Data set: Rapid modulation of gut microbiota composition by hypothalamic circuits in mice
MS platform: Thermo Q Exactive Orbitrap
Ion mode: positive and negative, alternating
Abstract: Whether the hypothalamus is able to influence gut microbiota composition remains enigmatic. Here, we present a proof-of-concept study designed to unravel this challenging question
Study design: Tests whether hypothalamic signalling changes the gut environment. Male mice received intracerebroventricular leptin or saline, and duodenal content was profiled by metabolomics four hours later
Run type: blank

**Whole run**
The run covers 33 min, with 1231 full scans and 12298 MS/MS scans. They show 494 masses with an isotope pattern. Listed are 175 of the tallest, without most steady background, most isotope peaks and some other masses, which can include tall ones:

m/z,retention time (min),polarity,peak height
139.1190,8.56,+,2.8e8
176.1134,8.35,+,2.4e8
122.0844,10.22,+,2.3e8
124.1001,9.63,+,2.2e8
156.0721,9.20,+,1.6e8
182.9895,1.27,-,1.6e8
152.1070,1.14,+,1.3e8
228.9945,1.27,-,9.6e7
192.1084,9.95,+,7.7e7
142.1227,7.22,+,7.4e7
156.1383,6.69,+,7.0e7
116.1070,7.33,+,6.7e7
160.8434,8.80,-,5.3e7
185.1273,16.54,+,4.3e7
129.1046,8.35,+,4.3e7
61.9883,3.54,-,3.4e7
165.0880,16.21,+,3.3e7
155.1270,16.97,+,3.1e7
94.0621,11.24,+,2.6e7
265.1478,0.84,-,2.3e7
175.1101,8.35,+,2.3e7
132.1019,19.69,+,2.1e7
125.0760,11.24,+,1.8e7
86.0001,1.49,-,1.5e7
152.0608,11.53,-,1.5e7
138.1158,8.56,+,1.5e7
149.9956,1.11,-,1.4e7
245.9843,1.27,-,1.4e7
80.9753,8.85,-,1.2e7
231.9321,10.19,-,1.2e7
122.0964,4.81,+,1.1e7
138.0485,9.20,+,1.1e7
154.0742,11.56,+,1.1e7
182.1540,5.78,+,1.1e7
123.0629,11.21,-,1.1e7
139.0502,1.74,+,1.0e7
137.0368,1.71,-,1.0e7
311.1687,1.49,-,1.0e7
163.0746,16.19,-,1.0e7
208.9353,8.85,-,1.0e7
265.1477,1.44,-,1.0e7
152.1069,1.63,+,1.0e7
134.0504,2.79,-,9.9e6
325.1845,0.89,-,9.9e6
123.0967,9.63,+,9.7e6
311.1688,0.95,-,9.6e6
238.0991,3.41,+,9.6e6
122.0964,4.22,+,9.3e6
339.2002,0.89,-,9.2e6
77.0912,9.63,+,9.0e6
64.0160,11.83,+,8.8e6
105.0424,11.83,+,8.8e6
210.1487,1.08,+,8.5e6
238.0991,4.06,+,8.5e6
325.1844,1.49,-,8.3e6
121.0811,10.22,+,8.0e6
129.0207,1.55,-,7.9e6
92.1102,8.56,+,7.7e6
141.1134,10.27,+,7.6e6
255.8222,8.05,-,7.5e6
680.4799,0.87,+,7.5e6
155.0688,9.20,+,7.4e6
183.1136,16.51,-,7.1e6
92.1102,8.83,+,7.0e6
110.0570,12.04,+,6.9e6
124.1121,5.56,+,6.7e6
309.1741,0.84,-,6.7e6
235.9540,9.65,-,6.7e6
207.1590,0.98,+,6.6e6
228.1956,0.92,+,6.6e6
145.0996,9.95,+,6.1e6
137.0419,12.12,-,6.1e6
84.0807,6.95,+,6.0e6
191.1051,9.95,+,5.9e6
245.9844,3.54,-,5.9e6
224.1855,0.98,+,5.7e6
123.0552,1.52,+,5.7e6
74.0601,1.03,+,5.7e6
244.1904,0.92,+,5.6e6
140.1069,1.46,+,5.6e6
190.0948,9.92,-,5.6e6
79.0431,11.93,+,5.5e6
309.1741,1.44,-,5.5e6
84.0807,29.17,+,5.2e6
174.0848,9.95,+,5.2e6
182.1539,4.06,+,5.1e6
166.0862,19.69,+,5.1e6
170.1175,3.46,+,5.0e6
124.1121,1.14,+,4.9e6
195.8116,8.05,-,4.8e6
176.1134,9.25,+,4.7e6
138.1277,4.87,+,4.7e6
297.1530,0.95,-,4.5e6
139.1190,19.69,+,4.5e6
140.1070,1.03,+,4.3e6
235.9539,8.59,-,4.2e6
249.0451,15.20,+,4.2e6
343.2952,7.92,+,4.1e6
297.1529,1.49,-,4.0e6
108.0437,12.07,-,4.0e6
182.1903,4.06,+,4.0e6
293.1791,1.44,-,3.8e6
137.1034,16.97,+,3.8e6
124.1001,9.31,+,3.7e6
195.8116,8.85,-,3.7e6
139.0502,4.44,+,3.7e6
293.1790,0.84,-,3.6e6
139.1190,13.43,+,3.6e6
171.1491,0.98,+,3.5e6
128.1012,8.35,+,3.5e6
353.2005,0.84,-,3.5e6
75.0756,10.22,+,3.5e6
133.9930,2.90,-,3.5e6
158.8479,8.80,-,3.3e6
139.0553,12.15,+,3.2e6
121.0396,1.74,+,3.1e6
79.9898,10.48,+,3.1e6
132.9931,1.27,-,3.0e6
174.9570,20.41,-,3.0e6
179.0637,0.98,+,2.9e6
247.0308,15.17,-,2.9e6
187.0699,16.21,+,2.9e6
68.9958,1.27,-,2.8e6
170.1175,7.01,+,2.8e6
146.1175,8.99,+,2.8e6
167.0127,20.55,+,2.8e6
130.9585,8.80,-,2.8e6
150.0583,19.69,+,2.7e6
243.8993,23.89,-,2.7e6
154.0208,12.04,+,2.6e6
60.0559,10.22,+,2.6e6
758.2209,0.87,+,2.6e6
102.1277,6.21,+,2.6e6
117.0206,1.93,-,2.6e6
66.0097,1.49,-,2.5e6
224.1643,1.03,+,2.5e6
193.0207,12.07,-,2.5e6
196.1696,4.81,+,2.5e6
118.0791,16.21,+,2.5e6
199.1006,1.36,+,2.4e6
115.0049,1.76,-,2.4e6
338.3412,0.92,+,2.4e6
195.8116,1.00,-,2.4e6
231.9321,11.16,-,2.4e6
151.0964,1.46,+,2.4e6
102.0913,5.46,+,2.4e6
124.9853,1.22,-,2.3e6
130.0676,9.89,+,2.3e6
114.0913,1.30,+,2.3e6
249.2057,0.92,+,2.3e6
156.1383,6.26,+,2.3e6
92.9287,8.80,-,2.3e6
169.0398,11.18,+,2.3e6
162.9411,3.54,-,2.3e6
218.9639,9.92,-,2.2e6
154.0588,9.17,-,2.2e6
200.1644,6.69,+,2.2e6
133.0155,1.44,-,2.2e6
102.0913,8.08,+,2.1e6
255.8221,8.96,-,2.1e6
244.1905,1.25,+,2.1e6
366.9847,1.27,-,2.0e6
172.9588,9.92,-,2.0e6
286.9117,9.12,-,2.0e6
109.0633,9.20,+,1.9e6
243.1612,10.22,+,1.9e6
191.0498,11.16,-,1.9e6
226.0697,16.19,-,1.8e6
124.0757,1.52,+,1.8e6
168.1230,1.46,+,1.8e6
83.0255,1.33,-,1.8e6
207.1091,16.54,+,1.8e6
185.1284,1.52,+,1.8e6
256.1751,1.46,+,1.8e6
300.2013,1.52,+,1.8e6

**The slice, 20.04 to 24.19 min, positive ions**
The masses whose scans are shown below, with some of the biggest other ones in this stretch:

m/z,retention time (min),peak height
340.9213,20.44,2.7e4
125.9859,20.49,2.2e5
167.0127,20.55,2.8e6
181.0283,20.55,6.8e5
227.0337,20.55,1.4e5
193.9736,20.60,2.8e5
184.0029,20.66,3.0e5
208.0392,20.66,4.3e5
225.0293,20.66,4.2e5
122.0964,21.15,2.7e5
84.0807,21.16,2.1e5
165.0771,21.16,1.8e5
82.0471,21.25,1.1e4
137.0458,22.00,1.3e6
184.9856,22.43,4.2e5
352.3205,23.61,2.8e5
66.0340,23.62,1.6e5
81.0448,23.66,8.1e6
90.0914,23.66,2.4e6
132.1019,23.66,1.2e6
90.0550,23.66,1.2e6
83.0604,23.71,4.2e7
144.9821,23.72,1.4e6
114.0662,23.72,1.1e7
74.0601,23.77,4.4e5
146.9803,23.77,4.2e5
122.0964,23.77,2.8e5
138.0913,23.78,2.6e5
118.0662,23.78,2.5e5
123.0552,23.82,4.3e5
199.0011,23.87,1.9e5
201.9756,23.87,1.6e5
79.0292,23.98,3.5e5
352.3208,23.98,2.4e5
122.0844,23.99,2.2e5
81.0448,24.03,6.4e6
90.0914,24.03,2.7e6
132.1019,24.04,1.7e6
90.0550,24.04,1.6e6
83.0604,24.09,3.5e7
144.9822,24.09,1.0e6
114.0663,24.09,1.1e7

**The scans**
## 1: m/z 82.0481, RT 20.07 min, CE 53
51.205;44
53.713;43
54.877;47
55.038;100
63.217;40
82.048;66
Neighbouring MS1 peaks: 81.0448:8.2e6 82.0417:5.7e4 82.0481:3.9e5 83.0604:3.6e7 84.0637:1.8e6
Ion formula C4H5N2+; adduct and structure open. What was isolated is the M+1 isotope of that ion.

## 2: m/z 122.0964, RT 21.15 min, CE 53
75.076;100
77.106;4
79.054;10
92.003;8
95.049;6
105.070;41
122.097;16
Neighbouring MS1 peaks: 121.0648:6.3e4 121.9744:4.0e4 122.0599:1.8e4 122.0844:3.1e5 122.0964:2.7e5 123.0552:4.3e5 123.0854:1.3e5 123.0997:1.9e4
Ion formula C8H12N+; adduct and structure open. Some main peaks are unassigned, so the spectrum may be mixed. The spectrum may be mixed.

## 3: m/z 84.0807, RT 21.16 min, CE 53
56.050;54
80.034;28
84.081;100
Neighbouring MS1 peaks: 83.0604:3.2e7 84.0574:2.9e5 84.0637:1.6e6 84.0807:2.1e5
Ion formula C5H10N+; adduct and structure open. This scan alone may not settle the call. (p = 0.97) The spectrum may be mixed.
Peak assignments:
84.081 precursor
56.050 C3H6N+ loss of C2H4
Ranked candidates for C5H9N [M+H]+:
Pentanenitrile, CCCCC#N, p=0.12
2-Methylbutyronitrile, CCC(C)C#N, p=0.05
something else, p=0.83

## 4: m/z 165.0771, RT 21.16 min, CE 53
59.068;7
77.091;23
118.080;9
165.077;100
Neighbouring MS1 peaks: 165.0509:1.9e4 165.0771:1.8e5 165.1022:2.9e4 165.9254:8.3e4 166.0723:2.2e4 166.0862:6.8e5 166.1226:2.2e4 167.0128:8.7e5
Ion formula C7H9N4O+; adduct and structure open. This scan alone may not settle the call.

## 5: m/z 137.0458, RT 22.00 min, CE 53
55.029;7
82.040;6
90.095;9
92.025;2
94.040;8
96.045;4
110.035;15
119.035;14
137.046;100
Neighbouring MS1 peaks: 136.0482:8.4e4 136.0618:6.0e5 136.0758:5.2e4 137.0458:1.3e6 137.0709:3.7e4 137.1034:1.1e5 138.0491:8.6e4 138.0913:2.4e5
Level 2: Hypoxanthine | C5H4N4O | [M+H]+ | O=c1[nH]cnc2[nH]cnc12. Compound class: Organoheterocyclic compounds / Imidazopyrimidines.
Peak assignments:
137.046 precursor
119.035 C5H3N4+ loss of H2O
110.035 C4H4N3O+ loss of HCN
94.040 C4H4N3+ loss of HNCO
92.025 C4H2N3+ loss of CH3NO
82.040 C3H4N3+ loss of C2HNO
55.029 C2H3N2+ loss of C3H2N2O

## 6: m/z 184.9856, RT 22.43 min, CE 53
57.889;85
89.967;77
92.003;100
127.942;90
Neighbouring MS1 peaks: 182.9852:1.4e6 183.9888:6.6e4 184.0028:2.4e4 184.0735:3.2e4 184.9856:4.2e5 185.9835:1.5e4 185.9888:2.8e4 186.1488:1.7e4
Likely inorganic or metal-containing ion. (p = 0.65)

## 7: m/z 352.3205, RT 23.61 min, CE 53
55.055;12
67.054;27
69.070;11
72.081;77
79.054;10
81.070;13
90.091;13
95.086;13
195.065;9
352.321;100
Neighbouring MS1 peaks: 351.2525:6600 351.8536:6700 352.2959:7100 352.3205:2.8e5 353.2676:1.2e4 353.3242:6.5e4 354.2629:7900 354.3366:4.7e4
[M+H]+ of C22H41NO2; a weak lead is 2-(dimethylamino)ethyl (9Z,12Z)-octadeca-9,12-dienoate, CCCCCC=CCC=CCCCCCCCC(=O)OCCN(C)C or something close to it. (p = 0.55). Likely class: Fatty Acyls.
Peak assignments:
352.321 precursor
95.086 C7H11+
90.091 C4H12NO+
81.070 C6H9+
79.054 C6H7+
72.081 C4H10N+
69.070 C5H9+
67.054 C5H7+
55.055 C4H7+

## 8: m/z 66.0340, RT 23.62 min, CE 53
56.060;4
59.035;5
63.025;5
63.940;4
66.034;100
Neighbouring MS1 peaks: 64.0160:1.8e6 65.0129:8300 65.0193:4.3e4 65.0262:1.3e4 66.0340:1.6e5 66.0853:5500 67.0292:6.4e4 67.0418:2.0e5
Ion formula probably C4H4N+. Another ion of the same compound would help confirm this.

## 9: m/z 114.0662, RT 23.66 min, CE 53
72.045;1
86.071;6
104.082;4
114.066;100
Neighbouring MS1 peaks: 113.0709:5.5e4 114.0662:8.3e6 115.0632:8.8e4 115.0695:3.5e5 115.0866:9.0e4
Likely Creatinine, CN1CC(=O)NC1=N (C4H7N3O, [M+H]+). (p = 0.71).
Peak assignments:
114.066 precursor
86.071 C3H8N3+ loss of CO
72.045 C3H6NO+ loss of CH2N2
Ranked candidates:
Creatinine, CN1CC(=O)NC1=N as [M+H]+, p=0.71
Creatine, CN(CC(=O)O)C(=N)N as [M+H-H2O]+, p=0.05
something else, p=0.24

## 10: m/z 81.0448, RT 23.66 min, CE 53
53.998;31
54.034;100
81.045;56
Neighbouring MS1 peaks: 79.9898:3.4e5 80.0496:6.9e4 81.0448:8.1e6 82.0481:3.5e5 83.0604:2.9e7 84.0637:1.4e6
Likely formula C4H4N2 ([M+H]+, ion C4H5N2+). (p = 0.88).
Peak assignments:
81.045 precursor
54.034 C3H4N+ loss of HCN
Ranked candidates for C4H4N2 [M+H]+:
Pyrimidine, c1cncnc1, p=0.29
Pyridazine, c1ccnnc1, p=0.07
Pyrazine, c1cnccn1, p=0.07
something else, p=0.57

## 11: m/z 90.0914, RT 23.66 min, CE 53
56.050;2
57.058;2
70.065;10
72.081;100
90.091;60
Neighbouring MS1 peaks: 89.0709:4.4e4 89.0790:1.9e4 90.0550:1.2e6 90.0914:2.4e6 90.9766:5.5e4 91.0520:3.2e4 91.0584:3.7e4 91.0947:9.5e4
Likely Dimethylethanolamine, CN(C)CCO (C4H11NO, [M+H]+). (p = 0.77). Likely class: Organonitrogen compounds.
Peak assignments:
90.091 precursor
72.081 C4H10N+ loss of H2O
Ranked candidates for C4H11NO [M+H]+:
Dimethylethanolamine, CN(C)CCO, p=0.77
something else, p=0.23

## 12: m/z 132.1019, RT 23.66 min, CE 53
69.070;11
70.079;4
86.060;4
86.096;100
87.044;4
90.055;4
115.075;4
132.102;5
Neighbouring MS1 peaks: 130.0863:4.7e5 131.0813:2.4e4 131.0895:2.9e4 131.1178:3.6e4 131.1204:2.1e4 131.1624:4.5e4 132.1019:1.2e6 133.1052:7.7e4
[M+H]+ of C6H13NO2; a weak lead is Isoleucine, CCC(C)C(N)C(=O)O or something close to it. (p = 0.52). Likely class: Carboxylic acids and derivatives.
Peak assignments:
132.102 precursor
90.055 C3H8NO2+ loss of C3H6
87.044 C4H7O2+ loss of C2H7N
86.096 C5H12N+ loss of CH2O2
86.060 C4H8NO+ loss of C2H6O
69.070 C5H9+ loss of CH5NO2
Ranked candidates for C6H13NO2 [M+H]+:
Isoleucine, CCC(C)C(N)C(=O)O, p=0.34
Leucine, CC(C)CC(N)C(=O)O, p=0.09
Norleucine, CCCCC(N)C(=O)O, p=0.03
something else, p=0.54

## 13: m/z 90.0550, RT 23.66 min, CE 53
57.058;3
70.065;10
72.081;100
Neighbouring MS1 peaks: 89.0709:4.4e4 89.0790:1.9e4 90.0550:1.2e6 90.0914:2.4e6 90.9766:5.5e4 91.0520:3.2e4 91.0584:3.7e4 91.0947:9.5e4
Ion formula C3H8NO2+; adduct and structure open. Some main peaks are unassigned, so the spectrum may be mixed. The spectrum may be mixed.

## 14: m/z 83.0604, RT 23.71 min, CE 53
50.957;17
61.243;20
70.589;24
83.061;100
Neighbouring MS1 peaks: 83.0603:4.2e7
Ion formula C4H7N2+; adduct and structure open. This scan alone may not settle the call.

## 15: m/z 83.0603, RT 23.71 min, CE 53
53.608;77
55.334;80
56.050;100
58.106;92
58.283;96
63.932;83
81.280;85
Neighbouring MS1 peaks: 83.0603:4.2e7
Ion formula C4H7N2+; adduct and structure open. This scan alone may not settle the call. Some main peaks are unassigned, so the spectrum may be mixed.

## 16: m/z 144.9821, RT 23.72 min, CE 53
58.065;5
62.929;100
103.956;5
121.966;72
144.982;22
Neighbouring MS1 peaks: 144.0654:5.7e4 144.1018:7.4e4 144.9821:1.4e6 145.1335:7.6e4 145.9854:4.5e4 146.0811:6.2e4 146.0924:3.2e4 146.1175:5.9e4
Likely inorganic or metal-containing ion. (p = 0.80)

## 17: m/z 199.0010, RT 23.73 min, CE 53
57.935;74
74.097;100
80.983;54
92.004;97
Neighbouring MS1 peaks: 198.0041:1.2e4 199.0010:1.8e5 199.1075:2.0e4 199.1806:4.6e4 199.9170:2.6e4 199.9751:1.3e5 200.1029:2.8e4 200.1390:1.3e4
Likely inorganic or metal-containing ion. This scan alone may not settle the call. (p = 0.78)

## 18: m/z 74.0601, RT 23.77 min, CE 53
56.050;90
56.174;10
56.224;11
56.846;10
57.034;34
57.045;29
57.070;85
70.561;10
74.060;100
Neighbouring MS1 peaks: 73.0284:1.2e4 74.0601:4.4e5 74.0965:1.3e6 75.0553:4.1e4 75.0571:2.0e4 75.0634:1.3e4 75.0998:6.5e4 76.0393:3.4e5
Likely formula C3H7NO ([M+H]+, ion C3H8NO+). The spectrum may be mixed.

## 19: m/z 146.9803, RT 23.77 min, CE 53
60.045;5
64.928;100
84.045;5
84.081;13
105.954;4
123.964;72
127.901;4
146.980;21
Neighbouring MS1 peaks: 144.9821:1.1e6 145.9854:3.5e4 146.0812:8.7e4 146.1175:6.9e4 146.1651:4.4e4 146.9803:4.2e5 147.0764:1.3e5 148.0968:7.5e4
Likely inorganic or metal-containing ion. (p = 0.80)

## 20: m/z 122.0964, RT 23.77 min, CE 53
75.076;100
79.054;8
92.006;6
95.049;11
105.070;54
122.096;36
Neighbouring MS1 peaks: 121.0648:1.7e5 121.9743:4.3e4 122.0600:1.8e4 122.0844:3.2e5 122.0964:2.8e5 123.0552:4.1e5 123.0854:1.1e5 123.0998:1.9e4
Ion formula C8H12N+; adduct and structure open. Some main peaks are unassigned, so the spectrum may be mixed. The spectrum may be mixed.

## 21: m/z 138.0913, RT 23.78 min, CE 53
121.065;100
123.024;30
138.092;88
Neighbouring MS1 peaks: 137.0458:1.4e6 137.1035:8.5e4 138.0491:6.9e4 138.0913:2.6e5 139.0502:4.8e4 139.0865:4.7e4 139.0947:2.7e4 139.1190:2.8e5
Ion formula C8H12NO+; adduct and structure open. (p = 0.98). Likely class: Benzene and substituted derivatives. This scan alone may not settle the call.
Peak assignments:
138.092 precursor
121.065 C8H9O+ loss of NH3

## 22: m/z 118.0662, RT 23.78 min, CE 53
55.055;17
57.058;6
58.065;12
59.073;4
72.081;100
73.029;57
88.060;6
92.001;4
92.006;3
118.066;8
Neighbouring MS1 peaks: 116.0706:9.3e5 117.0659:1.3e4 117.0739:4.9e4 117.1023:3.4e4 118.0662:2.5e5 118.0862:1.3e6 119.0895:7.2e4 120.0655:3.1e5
No annotation. The spectrum may be mixed.

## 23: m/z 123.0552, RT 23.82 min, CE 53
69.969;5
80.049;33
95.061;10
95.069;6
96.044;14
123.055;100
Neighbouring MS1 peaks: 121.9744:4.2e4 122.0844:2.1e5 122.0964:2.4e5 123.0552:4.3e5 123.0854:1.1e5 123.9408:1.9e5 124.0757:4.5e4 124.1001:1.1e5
Tentatively Nicotinamide, NC(=O)c1cccnc1 (C6H6N2O, [M+H]+). (p = 0.69). Likely class: Pyridines and derivatives.
Peak assignments:
123.055 precursor
96.044 C5H6NO+ loss of HCN
95.061 C5H7N2+ loss of CO
80.049 C5H6N+ loss of HNCO
Ranked candidates for C6H6N2O [M+H]+:
Nicotinamide, NC(=O)c1cccnc1, p=0.69
Isonicotinamide, NC(=O)c1ccncc1, p=0.04
something else, p=0.27

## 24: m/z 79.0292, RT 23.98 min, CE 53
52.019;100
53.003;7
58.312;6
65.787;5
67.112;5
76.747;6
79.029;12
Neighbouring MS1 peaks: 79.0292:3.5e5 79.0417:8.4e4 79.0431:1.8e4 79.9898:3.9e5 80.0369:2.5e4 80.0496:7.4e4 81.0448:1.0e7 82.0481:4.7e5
Likely formula C4H2N2 ([M+H]+, ion C4H3N2+). (p = 0.84).
Peak assignments:
79.029 precursor
52.019 C3H2N+ loss of HCN

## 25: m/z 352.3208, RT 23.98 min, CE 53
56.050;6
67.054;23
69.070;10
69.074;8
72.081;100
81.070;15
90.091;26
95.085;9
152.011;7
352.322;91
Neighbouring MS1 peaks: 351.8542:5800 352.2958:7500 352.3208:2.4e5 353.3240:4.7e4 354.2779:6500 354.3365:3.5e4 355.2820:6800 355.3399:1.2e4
[M+H]+ of C22H41NO2; a weak lead is 2-(dimethylamino)ethyl (9Z,12Z)-octadeca-9,12-dienoate, CCCCCC=CCC=CCCCCCCCC(=O)OCCN(C)C or something close to it. (p = 0.54). Likely class: Fatty Acyls.
Peak assignments:
352.322 precursor
95.085 C7H11+
90.091 C4H12NO+
81.070 C6H9+
72.081 C4H10N+
69.070 C5H9+
67.054 C5H7+
56.050 C3H6N+

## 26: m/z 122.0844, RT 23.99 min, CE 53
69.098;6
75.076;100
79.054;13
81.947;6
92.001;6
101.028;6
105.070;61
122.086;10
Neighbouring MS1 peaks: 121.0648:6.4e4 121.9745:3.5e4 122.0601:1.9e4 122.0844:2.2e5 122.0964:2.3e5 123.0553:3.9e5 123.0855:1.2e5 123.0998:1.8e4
No confident match or formula. The spectrum may be mixed.

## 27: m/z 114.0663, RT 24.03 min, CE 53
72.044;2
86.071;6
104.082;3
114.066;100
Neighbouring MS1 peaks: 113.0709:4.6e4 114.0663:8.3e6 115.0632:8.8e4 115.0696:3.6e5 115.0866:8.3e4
Likely Creatinine, CN1CC(=O)NC1=N (C4H7N3O, [M+H]+). (p = 0.71).
Peak assignments:
114.066 precursor
86.071 C3H8N3+ loss of CO
72.044 C3H6NO+ loss of CH2N2
Ranked candidates:
Creatinine, CN1CC(=O)NC1=N as [M+H]+, p=0.71
Creatine, CN(CC(=O)O)C(=N)N as [M+H-H2O]+, p=0.05
something else, p=0.24

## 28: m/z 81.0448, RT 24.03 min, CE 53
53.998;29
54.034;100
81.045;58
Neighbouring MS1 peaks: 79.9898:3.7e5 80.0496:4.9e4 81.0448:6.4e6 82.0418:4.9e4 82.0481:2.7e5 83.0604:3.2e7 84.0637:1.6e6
Ion formula probably C4H5N2+. (p = 0.64).
Peak assignments:
81.045 precursor
54.034 C3H4N+ loss of HCN
Ranked candidates for C4H4N2 [M+H]+:
Pyrimidine, c1cncnc1, p=0.36
Pyrazine, c1cnccn1, p=0.05
something else, p=0.59

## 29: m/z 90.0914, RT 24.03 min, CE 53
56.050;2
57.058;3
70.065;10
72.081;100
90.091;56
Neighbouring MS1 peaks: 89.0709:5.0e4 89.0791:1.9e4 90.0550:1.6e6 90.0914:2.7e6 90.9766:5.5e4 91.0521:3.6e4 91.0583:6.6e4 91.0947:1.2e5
Likely Dimethylethanolamine, CN(C)CCO (C4H11NO, [M+H]+). (p = 0.77). Likely class: Organonitrogen compounds.
Peak assignments:
90.091 precursor
72.081 C4H10N+ loss of H2O
Ranked candidates for C4H11NO [M+H]+:
Dimethylethanolamine, CN(C)CCO, p=0.77
something else, p=0.23

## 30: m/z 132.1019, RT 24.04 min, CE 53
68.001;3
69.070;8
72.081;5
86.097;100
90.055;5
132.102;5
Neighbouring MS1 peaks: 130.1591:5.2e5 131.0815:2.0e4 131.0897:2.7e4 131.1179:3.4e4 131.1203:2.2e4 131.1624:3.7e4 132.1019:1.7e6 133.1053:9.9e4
[M+H]+ of C6H13NO2; a weak lead is Leucine, CC(C)CC(N)C(=O)O or something close to it. (p = 0.55). Likely class: Carboxylic acids and derivatives.
Peak assignments:
132.102 precursor
90.055 C3H8NO2+ loss of C3H6
86.097 C5H12N+ loss of CH2O2
72.081 C4H10N+ loss of C2H4O2
69.070 C5H9+ loss of CH5NO2
Ranked candidates for C6H13NO2 [M+H]+:
Leucine, CC(C)CC(N)C(=O)O, p=0.27
Isoleucine, CCC(C)C(N)C(=O)O, p=0.09
something else, p=0.64

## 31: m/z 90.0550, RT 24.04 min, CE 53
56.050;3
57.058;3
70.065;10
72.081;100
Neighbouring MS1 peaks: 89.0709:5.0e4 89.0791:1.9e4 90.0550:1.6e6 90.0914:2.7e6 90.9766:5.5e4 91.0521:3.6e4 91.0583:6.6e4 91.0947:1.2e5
Ion formula C3H8NO2+; adduct and structure open. Some main peaks are unassigned, so the spectrum may be mixed. The spectrum may be mixed.

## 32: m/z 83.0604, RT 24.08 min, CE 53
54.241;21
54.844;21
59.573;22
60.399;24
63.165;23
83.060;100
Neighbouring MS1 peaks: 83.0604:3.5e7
Ion formula C4H7N2+; adduct and structure open. This scan alone may not settle the call. Some main peaks are unassigned, so the spectrum may be mixed.

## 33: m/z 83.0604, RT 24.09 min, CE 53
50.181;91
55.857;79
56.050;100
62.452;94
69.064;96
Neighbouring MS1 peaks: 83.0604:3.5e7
Ion formula C4H7N2+; adduct and structure open. This scan alone may not settle the call. Some main peaks are unassigned, so the spectrum may be mixed.

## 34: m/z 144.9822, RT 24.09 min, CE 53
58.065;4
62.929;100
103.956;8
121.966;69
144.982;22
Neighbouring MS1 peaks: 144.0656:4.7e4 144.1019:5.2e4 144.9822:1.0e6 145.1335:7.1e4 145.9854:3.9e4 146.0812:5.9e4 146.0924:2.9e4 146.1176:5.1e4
Likely inorganic or metal-containing ion. (p = 0.80)

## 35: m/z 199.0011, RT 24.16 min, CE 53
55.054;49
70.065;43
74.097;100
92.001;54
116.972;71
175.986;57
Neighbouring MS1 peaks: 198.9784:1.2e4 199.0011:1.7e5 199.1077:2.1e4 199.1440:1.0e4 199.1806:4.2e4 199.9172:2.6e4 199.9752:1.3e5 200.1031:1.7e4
Likely inorganic or metal-containing ion. This scan alone may not settle the call. (p = 0.78)

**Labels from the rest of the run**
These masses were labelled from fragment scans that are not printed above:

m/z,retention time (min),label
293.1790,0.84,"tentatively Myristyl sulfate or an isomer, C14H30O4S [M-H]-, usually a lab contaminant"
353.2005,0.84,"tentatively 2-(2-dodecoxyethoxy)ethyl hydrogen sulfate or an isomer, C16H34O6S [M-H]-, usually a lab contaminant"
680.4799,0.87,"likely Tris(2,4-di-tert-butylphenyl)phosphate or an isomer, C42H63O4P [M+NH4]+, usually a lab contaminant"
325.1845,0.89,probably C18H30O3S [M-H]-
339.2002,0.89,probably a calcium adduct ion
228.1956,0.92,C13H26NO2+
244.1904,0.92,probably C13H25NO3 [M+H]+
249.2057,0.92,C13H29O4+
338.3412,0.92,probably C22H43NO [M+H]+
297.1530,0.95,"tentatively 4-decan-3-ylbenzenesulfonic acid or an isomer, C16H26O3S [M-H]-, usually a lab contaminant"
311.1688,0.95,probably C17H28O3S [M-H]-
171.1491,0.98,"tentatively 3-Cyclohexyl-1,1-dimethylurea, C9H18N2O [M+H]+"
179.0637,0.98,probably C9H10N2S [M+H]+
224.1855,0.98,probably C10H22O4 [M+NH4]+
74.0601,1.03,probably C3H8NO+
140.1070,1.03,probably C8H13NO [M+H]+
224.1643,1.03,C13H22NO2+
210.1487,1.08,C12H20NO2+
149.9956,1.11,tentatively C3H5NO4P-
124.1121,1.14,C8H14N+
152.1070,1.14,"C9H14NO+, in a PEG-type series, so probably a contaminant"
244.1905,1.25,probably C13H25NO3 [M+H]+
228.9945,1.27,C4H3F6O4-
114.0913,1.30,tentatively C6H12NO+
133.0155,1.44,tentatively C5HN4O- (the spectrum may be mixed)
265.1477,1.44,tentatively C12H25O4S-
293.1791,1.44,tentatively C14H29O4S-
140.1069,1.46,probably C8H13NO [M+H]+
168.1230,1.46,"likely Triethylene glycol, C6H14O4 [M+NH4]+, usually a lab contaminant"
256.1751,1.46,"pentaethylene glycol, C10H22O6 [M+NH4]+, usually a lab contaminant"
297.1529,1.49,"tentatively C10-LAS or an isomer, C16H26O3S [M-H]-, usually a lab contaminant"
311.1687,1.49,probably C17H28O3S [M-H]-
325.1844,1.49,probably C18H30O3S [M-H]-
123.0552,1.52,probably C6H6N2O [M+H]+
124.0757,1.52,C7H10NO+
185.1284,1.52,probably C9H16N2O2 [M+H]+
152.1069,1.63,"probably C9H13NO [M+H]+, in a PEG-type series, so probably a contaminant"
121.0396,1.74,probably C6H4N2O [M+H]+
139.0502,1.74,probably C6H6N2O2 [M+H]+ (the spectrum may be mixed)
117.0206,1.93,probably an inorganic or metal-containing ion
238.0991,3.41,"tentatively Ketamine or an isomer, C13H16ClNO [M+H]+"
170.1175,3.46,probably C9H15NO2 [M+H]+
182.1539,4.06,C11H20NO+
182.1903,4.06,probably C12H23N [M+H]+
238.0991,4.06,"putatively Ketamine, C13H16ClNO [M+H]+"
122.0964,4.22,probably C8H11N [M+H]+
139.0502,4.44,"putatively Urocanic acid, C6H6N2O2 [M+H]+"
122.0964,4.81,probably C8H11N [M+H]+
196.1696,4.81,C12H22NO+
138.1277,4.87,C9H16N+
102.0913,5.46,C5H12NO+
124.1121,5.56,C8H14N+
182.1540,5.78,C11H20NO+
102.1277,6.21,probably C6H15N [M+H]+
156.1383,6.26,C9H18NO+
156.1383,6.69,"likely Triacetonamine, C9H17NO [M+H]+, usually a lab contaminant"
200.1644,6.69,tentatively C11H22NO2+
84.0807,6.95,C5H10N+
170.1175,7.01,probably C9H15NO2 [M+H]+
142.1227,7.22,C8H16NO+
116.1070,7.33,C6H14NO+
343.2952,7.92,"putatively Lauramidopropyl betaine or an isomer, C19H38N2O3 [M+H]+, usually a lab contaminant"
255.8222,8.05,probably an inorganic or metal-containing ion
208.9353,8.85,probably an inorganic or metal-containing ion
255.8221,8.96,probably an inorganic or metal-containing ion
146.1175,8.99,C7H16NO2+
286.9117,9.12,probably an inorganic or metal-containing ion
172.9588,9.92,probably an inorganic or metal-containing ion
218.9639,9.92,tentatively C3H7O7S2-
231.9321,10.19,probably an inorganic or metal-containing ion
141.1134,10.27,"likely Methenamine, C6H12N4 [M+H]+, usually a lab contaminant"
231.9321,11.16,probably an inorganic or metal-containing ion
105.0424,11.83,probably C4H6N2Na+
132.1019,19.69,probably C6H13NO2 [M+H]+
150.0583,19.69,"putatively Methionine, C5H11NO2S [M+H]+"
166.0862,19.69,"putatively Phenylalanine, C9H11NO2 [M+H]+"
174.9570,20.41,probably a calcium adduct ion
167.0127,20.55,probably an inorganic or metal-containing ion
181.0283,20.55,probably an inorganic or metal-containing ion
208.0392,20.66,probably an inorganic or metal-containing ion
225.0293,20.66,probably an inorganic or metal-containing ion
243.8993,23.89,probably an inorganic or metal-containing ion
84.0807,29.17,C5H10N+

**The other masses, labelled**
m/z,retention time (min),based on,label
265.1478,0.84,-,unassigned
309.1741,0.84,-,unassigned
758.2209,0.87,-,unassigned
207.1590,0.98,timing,probably [M+H]+ of the molecule that gives 224.1855 (C10H22O4)
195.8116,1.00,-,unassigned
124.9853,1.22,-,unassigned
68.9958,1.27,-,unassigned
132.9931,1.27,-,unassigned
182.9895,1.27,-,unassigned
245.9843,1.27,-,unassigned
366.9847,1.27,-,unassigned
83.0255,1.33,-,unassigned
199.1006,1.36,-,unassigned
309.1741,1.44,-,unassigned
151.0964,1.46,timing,"probably [M+H]+ of the molecule that gives 168.1230 (likely Triethylene glycol), usually a lab contaminant"
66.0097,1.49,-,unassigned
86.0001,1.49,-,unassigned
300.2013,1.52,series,"likely a PEG-type polymer or detergent, one of a series with steps of C2H4O"
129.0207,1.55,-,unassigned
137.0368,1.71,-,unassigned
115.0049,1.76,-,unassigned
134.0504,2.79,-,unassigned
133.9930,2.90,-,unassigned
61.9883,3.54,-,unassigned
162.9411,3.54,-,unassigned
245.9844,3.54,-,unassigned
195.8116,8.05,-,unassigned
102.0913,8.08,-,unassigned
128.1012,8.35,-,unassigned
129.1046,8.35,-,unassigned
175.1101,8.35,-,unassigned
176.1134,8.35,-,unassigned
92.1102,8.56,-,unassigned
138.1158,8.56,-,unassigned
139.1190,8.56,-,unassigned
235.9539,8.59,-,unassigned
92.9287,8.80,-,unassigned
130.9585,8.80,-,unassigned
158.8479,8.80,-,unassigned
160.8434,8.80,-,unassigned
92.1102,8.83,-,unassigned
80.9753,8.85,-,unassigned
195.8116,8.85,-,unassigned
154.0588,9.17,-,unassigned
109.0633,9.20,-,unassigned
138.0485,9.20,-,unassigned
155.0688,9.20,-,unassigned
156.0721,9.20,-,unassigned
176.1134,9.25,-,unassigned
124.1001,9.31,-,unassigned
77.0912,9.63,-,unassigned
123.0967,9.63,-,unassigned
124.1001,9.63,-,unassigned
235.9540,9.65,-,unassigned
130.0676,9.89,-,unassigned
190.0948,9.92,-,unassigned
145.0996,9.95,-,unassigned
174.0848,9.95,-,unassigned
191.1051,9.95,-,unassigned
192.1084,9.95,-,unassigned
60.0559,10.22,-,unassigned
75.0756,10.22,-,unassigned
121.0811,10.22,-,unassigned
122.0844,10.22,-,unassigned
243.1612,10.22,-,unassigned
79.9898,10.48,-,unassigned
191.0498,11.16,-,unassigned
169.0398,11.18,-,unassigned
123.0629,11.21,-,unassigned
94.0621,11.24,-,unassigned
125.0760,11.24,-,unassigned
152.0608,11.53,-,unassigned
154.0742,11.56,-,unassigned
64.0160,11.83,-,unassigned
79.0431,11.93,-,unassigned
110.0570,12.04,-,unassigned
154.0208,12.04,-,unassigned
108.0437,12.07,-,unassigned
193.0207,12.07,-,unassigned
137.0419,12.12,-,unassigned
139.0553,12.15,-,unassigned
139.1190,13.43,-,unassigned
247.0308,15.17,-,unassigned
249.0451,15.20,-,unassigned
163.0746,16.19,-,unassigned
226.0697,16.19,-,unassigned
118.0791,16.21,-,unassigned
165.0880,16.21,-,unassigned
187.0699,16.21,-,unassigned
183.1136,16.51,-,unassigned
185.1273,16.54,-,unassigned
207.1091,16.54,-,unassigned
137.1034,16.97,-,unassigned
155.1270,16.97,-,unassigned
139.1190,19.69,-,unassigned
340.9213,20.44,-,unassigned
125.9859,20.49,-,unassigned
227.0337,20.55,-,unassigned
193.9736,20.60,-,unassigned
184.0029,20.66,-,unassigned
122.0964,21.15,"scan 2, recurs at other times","probably C8H12N+ (the spectrum may be mixed) (perhaps background, or a peak's tail)"
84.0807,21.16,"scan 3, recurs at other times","probably C5H10N+ (the spectrum may be mixed) (perhaps background, or a peak's tail)"
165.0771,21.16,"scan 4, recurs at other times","probably C7H9N4O+ (perhaps background, or a peak's tail)"
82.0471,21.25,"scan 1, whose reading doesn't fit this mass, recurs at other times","unassigned (perhaps background, or a peak's tail)"
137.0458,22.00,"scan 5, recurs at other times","putatively Hypoxanthine, C5H4N4O [M+H]+ (perhaps background, or a peak's tail)"
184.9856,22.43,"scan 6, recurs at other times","probably an inorganic or metal-containing ion (perhaps background, or a peak's tail)"
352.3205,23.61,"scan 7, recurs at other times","tentatively 2-(dimethylamino)ethyl (9Z,12Z)-octadeca-9,12-dienoate or an isomer, C22H41NO2 [M+H]+ (perhaps background, or a peak's tail)"
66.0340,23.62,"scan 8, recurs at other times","tentatively C4H4N+ (perhaps background, or a peak's tail)"
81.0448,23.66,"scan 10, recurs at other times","probably C4H4N2 [M+H]+ (perhaps background, or a peak's tail)"
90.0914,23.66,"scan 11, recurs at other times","likely Dimethylethanolamine, C4H11NO [M+H]+ (perhaps background, or a peak's tail)"
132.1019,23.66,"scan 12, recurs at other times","tentatively Isoleucine or an isomer, C6H13NO2 [M+H]+ (perhaps background, or a peak's tail)"
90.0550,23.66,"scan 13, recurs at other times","probably C3H8NO2+ (the spectrum may be mixed) (perhaps background, or a peak's tail)"
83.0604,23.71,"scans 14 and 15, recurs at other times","probably C4H7N2+ (perhaps background, or a peak's tail)"
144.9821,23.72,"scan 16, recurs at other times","probably an inorganic or metal-containing ion (perhaps background, or a peak's tail)"
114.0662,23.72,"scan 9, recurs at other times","likely Creatinine, C4H7N3O [M+H]+ (perhaps background, or a peak's tail)"
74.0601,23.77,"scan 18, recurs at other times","probably C3H7NO [M+H]+ (the spectrum may be mixed) (perhaps background, or a peak's tail)"
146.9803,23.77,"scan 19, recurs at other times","probably an inorganic or metal-containing ion (perhaps background, or a peak's tail)"
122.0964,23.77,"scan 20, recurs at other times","probably C8H12N+ (the spectrum may be mixed) (perhaps background, or a peak's tail)"
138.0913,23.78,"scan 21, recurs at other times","probably C8H12NO+ (perhaps background, or a peak's tail)"
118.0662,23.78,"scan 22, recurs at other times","unassigned (perhaps background, or a peak's tail)"
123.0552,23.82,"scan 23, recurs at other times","tentatively Nicotinamide, C6H6N2O [M+H]+ (perhaps background, or a peak's tail)"
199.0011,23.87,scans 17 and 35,probably an inorganic or metal-containing ion
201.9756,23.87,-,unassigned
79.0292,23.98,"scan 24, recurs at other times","probably C4H2N2 [M+H]+ (perhaps background, or a peak's tail)"
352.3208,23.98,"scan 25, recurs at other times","tentatively 2-(dimethylamino)ethyl (9Z,12Z)-octadeca-9,12-dienoate or an isomer, C22H41NO2 [M+H]+ (perhaps background, or a peak's tail)"
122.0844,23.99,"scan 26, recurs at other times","unassigned (perhaps background, or a peak's tail)"
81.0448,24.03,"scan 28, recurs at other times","tentatively C4H5N2+ (perhaps background, or a peak's tail)"
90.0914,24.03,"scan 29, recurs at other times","likely Dimethylethanolamine, C4H11NO [M+H]+ (perhaps background, or a peak's tail)"
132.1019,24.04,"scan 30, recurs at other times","tentatively Leucine or an isomer, C6H13NO2 [M+H]+ (perhaps background, or a peak's tail)"
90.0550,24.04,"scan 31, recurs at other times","probably C3H8NO2+ (the spectrum may be mixed) (perhaps background, or a peak's tail)"
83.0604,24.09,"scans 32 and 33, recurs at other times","probably C4H7N2+ (the spectrum may be mixed) (perhaps background, or a peak's tail)"
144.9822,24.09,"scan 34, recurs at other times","probably an inorganic or metal-containing ion (perhaps background, or a peak's tail)"
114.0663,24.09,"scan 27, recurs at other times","likely Creatinine, C4H7N3O [M+H]+ (perhaps background, or a peak's tail)"

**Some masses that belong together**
- At 0.98 min, 2 masses probably come from one molecule, C10H22O4: 224.1855 [M+NH4]+ and 207.1590 [M+H]+.
- At 1.46 min, 2 masses probably come from one molecule, likely Triethylene glycol (C6H14O4), usually a lab contaminant: 168.1230 [M+NH4]+ and 151.0964 [M+H]+.